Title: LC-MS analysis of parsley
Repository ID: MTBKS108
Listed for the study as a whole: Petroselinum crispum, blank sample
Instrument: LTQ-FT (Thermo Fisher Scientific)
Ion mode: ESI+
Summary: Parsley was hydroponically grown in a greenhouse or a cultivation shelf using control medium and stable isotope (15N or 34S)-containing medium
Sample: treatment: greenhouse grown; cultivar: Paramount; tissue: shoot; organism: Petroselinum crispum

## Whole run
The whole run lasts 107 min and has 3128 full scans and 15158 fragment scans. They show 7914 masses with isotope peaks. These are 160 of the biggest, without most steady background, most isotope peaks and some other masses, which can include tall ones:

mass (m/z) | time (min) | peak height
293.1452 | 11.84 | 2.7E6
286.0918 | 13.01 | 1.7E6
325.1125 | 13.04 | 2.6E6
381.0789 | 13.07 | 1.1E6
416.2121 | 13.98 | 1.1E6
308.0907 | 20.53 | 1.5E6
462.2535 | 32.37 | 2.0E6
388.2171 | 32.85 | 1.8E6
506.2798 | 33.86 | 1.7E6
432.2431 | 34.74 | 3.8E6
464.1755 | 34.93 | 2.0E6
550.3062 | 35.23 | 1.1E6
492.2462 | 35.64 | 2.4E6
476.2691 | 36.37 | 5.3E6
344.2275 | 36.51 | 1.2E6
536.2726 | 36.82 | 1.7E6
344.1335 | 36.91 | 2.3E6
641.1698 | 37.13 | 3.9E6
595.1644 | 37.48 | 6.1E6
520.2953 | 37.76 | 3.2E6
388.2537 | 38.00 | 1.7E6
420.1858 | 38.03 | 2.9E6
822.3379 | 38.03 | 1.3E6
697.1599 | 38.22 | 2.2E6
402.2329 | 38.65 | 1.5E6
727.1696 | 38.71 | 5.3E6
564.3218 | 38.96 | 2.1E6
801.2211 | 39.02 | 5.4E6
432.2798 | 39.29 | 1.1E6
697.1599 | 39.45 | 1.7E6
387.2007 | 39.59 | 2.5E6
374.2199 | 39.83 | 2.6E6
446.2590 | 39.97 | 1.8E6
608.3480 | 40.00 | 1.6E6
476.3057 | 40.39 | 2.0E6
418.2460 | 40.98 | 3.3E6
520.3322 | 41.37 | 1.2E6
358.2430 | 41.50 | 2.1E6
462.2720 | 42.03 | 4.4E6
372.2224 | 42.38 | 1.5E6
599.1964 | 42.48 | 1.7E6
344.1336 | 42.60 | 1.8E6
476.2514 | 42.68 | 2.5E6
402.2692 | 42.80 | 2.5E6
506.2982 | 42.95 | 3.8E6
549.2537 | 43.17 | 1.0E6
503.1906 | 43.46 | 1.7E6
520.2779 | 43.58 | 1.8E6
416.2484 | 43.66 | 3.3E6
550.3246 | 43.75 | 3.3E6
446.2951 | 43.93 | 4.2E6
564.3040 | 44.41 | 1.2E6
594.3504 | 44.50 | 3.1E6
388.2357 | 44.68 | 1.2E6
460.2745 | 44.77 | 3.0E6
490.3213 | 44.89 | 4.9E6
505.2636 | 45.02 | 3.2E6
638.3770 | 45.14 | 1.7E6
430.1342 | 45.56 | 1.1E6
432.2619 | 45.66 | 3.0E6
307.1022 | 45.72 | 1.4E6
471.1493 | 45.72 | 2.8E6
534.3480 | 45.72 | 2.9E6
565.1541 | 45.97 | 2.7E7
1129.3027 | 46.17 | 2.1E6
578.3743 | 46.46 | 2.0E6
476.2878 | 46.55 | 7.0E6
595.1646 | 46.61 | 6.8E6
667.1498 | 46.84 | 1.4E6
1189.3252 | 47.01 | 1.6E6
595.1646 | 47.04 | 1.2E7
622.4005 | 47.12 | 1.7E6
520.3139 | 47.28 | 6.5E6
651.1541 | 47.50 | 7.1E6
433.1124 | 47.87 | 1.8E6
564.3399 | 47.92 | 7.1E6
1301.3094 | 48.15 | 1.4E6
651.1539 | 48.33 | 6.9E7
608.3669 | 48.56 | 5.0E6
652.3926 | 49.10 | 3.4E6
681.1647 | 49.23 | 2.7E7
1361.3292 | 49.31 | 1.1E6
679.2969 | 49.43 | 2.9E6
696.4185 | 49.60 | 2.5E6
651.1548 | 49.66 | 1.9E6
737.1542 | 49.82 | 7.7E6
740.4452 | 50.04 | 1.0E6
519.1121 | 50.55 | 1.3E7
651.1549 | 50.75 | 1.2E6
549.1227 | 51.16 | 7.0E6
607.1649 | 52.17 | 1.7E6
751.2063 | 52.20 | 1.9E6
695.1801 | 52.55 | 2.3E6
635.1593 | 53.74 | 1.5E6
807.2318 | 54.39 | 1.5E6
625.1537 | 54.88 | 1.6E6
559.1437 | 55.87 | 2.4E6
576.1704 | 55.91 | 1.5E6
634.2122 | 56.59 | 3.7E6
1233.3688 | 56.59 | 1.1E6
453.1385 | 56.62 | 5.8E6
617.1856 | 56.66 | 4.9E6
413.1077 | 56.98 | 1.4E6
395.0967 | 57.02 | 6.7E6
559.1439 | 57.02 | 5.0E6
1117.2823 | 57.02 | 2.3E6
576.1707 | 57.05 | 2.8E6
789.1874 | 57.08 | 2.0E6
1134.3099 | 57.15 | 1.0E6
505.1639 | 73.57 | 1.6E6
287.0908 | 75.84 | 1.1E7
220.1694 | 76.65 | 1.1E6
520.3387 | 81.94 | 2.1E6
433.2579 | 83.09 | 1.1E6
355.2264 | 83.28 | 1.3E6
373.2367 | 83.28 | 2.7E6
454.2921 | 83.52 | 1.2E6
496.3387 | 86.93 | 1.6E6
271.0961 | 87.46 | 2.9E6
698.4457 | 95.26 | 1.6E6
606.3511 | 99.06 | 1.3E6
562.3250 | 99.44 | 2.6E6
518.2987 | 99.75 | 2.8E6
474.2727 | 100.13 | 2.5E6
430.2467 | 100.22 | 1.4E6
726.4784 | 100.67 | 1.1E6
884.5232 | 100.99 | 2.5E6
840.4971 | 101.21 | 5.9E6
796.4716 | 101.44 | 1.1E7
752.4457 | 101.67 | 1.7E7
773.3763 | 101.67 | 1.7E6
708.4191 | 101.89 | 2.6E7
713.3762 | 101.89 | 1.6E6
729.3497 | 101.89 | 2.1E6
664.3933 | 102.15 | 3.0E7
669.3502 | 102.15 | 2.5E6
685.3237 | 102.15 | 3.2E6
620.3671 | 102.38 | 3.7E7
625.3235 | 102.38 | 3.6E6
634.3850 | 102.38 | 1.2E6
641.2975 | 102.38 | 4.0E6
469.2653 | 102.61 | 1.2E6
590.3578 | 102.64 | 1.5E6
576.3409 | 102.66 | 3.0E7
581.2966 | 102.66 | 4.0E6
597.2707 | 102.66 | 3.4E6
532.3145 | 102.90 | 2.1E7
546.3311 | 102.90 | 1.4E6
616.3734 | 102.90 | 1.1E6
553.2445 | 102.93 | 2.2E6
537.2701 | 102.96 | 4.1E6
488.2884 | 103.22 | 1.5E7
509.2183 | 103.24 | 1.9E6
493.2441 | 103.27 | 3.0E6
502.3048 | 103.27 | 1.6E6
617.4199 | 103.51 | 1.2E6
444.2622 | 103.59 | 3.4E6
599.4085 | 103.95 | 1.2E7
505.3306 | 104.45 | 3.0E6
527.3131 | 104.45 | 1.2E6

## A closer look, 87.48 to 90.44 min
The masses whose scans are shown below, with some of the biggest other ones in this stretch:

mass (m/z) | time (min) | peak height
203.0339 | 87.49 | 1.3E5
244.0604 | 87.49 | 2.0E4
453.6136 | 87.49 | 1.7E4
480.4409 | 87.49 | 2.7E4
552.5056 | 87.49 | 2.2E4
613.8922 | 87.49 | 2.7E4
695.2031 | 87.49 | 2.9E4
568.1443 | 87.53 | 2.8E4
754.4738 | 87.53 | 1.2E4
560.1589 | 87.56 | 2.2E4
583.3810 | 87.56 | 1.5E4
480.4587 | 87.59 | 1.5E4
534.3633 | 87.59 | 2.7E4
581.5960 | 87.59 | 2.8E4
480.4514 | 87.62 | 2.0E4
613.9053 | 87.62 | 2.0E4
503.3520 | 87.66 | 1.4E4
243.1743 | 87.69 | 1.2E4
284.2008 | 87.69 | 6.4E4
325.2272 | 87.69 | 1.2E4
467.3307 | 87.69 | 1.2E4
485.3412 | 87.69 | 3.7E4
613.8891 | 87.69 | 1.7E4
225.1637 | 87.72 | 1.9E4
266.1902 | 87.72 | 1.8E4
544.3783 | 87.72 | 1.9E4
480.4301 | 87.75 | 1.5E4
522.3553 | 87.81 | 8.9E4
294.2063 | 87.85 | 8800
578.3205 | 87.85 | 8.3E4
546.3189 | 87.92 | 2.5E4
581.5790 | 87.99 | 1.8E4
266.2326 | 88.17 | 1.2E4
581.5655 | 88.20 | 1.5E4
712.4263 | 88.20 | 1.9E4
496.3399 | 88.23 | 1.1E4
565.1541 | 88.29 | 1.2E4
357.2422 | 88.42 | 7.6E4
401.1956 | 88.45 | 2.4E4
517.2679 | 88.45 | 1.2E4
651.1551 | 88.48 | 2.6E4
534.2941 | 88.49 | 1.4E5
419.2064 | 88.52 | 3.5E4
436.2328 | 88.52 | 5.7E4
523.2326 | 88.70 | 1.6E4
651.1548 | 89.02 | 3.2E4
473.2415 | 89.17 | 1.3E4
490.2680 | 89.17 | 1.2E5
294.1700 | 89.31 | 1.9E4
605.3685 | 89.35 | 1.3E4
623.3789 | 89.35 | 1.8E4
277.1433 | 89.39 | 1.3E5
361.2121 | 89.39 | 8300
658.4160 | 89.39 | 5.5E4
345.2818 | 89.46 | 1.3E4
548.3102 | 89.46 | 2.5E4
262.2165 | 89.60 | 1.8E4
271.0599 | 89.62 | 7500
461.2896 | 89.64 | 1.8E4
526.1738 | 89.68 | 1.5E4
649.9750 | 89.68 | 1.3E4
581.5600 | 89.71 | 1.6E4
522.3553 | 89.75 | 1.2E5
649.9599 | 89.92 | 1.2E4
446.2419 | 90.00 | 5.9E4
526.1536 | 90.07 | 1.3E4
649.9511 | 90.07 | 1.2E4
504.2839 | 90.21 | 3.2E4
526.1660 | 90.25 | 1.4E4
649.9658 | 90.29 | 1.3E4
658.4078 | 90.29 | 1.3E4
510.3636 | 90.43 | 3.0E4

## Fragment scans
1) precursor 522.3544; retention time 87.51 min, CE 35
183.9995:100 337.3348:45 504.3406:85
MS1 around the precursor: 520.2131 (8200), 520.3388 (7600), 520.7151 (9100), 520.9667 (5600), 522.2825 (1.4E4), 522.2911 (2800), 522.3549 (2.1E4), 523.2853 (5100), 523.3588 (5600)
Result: Best ion formula, uncertain: C26H53NO7P+.

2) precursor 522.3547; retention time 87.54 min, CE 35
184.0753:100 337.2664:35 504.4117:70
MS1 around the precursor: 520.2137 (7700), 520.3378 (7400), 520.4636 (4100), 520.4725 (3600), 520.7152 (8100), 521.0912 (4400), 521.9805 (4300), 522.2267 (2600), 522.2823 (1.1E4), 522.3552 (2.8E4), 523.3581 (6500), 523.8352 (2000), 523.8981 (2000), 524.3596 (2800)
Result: Composition C26H53NO7P+; not identified further. Some main peaks are unassigned, so the spectrum may be mixed.

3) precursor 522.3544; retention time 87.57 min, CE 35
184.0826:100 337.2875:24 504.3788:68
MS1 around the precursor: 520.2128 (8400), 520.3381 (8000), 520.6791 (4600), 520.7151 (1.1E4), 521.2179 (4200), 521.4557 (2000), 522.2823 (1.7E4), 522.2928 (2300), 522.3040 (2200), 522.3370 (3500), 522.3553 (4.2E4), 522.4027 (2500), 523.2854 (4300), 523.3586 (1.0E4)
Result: Composition C26H53NO7P+; not identified further. A better scan would help confirm this.

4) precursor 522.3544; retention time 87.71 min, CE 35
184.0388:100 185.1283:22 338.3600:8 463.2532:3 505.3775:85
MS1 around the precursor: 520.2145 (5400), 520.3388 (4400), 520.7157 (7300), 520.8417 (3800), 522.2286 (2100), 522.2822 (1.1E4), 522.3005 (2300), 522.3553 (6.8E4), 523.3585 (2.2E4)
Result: Best ion formula, uncertain: C26H53NO7P+. A better scan would help confirm this. Some main peaks are unassigned, so the spectrum may be mixed.

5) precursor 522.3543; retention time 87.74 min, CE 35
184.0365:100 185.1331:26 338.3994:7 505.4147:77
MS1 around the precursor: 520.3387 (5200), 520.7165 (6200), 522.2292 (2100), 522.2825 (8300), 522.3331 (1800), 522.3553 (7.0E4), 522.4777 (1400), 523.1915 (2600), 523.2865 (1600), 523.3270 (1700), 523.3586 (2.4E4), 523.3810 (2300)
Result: Best ion formula, uncertain: C26H53NO7P+. A better scan would help confirm this. (p = 0.80).
Annotated peaks:
- 185.1331 C14H17+
- 184.0365 C4H11NO5P+

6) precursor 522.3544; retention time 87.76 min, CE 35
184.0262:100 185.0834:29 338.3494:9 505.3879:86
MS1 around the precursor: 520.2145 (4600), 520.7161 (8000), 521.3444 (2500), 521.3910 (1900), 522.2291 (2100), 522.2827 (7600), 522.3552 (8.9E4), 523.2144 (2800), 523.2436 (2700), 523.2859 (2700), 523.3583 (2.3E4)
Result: Best ion formula, uncertain: C26H53NO7P+. A better scan would help confirm this. Some main peaks are unassigned, so the spectrum may be mixed.

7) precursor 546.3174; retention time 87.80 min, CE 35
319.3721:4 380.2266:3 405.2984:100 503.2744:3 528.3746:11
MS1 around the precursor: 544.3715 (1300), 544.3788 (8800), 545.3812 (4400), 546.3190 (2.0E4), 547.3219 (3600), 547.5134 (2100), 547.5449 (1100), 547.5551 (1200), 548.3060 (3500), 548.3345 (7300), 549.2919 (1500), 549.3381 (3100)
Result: Best ion formula, uncertain: C27H49NO8P+. (p = 0.73). Likely class: Glycerophospholipids. A better scan would help confirm this.
Annotated peaks:
- 405.2984 C25H41O4+ loss of C2H8NO4P

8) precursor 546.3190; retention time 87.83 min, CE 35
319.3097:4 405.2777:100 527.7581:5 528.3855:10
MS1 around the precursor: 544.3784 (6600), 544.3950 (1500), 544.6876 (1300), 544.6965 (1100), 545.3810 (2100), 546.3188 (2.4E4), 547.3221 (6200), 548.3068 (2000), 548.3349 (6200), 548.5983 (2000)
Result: Best ion formula, uncertain: C27H49NO8P+. (p = 0.73). Likely class: Glycerophospholipids. A better scan would help confirm this.
Annotated peaks:
- 405.2777 C21H42O5P+ loss of C6H7NO3

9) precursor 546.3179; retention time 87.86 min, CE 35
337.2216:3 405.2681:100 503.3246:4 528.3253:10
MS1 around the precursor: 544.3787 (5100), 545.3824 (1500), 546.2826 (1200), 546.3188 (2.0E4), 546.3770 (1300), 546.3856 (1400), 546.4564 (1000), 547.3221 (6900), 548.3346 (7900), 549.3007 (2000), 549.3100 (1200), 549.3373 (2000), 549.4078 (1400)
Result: Best ion formula, uncertain: C27H49NO8P+. A better scan would help confirm this.

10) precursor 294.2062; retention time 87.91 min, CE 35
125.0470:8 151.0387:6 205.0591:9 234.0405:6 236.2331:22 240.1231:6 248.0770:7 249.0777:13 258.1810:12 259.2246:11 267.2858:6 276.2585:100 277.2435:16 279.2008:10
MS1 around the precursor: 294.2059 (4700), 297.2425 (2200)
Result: Best ion formula, uncertain: C17H28NO3+. Some main peaks are unassigned, so the spectrum may be mixed.

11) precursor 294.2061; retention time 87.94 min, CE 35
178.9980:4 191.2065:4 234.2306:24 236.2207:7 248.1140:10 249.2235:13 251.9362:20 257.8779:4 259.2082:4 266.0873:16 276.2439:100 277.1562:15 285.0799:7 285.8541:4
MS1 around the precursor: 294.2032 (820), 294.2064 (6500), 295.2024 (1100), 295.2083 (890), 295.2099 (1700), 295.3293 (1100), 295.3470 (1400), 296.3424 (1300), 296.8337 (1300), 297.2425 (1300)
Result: Best ion formula, uncertain: C17H28NO3+. Some main peaks are unassigned, so the spectrum may be mixed.

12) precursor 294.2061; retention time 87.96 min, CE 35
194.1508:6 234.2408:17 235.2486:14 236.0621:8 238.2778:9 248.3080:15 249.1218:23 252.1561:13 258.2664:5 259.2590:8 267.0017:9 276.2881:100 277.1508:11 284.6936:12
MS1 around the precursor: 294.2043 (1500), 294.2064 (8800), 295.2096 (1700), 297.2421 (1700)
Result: Best ion formula, uncertain: C17H28NO3+. Some main peaks are unassigned, so the spectrum may be mixed.

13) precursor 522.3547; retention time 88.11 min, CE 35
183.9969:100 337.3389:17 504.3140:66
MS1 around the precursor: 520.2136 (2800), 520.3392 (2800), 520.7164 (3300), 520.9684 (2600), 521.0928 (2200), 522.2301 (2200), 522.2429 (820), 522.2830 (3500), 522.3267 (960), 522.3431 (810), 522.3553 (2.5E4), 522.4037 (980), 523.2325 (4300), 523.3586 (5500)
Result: Best ion formula, uncertain: C26H53NO7P+. A better scan would help confirm this. Some main peaks are unassigned, so the spectrum may be mixed.

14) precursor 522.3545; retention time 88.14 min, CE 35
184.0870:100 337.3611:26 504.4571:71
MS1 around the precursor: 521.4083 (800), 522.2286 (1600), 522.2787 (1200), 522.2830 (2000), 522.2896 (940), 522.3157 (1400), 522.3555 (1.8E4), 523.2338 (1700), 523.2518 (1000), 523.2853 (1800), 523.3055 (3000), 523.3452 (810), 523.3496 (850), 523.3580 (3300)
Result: Best ion formula, uncertain: C26H53NO7P+. A better scan would help confirm this.

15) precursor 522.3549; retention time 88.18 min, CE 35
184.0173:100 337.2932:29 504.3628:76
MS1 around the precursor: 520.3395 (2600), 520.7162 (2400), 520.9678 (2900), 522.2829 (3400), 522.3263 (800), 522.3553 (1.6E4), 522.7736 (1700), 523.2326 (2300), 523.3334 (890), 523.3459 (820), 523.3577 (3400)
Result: Best ion formula, uncertain: C26H53NO7P+. A better scan would help confirm this.

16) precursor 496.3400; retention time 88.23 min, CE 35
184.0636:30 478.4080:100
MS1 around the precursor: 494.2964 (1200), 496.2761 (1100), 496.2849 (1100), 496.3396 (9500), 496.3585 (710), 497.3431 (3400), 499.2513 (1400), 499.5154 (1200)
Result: Best ion formula, uncertain: C24H51NO7P+. A better scan would help confirm this. Some main peaks are unassigned, so the spectrum may be mixed.

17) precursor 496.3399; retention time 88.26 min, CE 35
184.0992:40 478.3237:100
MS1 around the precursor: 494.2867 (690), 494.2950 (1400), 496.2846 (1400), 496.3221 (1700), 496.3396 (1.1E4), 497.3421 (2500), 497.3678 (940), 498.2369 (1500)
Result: Best ion formula, uncertain: C24H51NO7P+. A better scan would help confirm this.

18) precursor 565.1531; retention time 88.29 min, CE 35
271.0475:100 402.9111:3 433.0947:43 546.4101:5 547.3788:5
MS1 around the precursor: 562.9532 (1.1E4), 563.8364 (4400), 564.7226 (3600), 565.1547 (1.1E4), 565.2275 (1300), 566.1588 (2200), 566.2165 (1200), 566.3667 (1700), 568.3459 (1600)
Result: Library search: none. Ranked ion formulas (unconfirmed): C21H29N2O16+, score 0.08.

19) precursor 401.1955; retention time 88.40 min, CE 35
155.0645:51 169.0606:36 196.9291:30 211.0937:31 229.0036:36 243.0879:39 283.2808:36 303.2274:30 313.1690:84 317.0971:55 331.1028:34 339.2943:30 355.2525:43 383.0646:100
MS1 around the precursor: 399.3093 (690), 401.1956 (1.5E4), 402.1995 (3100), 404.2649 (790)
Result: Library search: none. No confident formula.

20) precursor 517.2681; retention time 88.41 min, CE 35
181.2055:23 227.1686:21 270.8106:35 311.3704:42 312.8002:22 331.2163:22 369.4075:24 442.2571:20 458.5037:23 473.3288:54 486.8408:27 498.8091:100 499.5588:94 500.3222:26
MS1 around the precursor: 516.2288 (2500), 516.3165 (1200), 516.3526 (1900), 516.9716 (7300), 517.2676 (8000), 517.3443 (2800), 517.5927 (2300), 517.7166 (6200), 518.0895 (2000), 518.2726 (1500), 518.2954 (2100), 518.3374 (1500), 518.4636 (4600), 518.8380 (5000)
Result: Best ion formula, uncertain: C24H47KO7P+. This ion alone may not settle the call. Some main peaks are unassigned, so the spectrum may be mixed. The spectrum may be mixed.

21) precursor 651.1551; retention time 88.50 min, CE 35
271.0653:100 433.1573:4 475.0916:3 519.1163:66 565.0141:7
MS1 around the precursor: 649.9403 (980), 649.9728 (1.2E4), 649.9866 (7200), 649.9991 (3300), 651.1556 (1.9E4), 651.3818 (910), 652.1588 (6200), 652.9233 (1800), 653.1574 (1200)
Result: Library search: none. Ranked ion formulas (unconfirmed): C21H37N2O17P2+, score 0.17.

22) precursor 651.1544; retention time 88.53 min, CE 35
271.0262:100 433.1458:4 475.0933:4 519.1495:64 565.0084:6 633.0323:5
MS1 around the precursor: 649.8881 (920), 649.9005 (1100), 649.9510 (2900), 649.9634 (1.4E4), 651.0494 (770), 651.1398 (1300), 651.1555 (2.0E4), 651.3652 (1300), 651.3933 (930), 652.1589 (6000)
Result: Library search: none. Ranked ion formulas (unconfirmed): C21H37N2O17P2+, score 0.08.

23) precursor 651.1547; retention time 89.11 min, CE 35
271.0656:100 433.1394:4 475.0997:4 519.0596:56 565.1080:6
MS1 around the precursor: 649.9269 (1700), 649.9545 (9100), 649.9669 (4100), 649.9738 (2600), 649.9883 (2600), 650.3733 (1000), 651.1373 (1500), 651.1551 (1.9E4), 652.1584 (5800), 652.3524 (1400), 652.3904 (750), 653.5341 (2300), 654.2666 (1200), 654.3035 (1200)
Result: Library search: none. Ranked ion formulas (unconfirmed): C23H32N4O16P+, score 0.08.

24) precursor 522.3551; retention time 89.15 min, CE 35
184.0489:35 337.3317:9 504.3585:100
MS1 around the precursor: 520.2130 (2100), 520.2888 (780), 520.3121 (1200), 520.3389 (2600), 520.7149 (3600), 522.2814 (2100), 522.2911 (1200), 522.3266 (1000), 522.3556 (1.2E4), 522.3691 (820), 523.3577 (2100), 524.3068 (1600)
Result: Best ion formula, uncertain: C26H53NO7P+. Some main peaks are unassigned, so the spectrum may be mixed.

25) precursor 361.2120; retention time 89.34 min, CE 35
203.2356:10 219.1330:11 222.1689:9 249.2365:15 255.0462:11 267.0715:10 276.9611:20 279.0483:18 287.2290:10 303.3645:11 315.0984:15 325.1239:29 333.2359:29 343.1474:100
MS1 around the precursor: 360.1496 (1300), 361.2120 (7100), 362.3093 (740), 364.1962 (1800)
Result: Best ion formula, uncertain: C20H29N2O4+. Some main peaks are unassigned, so the spectrum may be mixed.

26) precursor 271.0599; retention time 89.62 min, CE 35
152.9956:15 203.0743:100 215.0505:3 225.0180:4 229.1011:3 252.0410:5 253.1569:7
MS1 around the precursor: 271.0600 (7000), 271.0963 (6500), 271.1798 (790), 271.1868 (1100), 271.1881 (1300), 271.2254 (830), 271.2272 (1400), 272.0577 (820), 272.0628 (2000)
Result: Best ion formula, uncertain: C15H11O5+. Some main peaks are unassigned, so the spectrum may be mixed. The spectrum may be mixed.

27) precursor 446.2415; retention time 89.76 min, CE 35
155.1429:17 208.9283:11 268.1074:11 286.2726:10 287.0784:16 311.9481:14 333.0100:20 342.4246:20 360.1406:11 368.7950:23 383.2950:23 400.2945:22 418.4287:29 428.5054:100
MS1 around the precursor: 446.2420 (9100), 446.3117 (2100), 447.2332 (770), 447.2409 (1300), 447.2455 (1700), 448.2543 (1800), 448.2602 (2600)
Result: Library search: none. No confident formula.

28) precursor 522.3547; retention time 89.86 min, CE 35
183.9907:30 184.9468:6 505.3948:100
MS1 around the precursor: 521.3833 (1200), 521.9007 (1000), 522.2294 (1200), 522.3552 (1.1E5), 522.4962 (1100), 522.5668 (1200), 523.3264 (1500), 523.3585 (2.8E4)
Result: Best ion formula, uncertain: C26H53NO7P+. A better scan would help confirm this. Some main peaks are unassigned, so the spectrum may be mixed.

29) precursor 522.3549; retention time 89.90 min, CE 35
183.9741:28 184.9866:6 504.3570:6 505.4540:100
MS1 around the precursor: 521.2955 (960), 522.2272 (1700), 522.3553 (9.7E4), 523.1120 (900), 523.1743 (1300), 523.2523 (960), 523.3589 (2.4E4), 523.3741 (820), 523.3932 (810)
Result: Best ion formula, uncertain: C26H53NO7P+. A better scan would help confirm this. Some main peaks are unassigned, so the spectrum may be mixed.

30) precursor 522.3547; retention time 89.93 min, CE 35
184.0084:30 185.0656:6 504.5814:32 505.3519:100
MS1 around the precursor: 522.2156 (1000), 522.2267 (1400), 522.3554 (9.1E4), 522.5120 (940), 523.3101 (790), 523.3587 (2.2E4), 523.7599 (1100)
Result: Best ion formula, uncertain: C26H53NO7P+. (p = 0.77) Likely class: Glycerophospholipids. A better scan would help confirm this.

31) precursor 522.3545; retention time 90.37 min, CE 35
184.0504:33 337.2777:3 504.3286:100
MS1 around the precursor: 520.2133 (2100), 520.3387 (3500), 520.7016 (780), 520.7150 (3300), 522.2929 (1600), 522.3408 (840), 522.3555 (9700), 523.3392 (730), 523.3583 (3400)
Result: Best ion formula, uncertain: C26H53NO7P+. A better scan would help confirm this. Some main peaks are unassigned, so the spectrum may be mixed.

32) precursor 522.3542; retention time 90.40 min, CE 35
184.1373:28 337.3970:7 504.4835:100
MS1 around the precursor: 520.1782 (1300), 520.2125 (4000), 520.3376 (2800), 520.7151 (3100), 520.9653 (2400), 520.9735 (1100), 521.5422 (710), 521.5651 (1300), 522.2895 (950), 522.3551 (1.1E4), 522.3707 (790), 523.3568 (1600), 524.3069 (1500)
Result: Best ion formula, uncertain: C26H53NO7P+. A better scan would help confirm this. Some main peaks are unassigned, so the spectrum may be mixed.

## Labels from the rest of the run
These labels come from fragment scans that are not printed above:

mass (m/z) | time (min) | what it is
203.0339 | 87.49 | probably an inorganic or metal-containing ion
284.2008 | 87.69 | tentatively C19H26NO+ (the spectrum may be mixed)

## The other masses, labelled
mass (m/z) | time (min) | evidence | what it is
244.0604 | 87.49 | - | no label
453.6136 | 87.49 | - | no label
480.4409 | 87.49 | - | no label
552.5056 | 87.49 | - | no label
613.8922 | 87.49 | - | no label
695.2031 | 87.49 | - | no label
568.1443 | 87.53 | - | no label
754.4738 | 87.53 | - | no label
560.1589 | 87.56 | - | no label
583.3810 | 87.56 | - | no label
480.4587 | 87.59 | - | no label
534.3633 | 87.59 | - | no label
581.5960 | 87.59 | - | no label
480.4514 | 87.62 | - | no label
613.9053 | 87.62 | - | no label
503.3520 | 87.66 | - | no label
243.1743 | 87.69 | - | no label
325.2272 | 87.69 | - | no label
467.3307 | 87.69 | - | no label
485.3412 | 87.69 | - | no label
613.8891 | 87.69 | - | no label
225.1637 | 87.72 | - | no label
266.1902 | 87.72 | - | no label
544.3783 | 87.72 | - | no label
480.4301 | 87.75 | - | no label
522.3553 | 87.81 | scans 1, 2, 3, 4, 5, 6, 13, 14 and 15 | tentatively C26H53NO7P+
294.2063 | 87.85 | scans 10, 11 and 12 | tentatively C17H28NO3+ (the spectrum may be mixed)
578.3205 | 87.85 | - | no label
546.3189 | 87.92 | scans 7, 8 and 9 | tentatively C27H49NO8P+
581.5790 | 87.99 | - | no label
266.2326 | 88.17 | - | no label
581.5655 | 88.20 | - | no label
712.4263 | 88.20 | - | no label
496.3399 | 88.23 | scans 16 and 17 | tentatively C24H51NO7P+ (the spectrum may be mixed)
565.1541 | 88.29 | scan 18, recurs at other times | no label (perhaps background, or a peak's tail)
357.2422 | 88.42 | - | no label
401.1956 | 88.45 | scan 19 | no label
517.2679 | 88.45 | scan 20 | tentatively C24H47KO7P+ (the spectrum may be mixed)
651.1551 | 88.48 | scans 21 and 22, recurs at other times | no label (perhaps background, or a peak's tail)
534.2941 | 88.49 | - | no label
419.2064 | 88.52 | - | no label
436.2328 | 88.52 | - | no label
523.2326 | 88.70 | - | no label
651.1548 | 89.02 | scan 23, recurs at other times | no label (perhaps background, or a peak's tail)
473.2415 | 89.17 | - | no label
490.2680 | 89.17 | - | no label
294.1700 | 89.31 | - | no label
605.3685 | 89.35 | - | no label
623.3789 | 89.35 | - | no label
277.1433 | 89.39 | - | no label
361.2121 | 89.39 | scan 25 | tentatively C20H29N2O4+ (the spectrum may be mixed)
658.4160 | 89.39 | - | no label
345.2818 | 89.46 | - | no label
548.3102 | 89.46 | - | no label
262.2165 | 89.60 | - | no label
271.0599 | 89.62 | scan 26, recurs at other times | tentatively C15H11O5+ (the spectrum may be mixed) (perhaps background, or a peak's tail)
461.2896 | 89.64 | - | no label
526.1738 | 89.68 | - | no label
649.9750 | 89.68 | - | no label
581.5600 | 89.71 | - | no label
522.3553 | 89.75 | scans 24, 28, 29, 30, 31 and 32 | tentatively C26H53NO7P+ (the spectrum may be mixed)
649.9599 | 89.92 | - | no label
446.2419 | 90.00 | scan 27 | no label
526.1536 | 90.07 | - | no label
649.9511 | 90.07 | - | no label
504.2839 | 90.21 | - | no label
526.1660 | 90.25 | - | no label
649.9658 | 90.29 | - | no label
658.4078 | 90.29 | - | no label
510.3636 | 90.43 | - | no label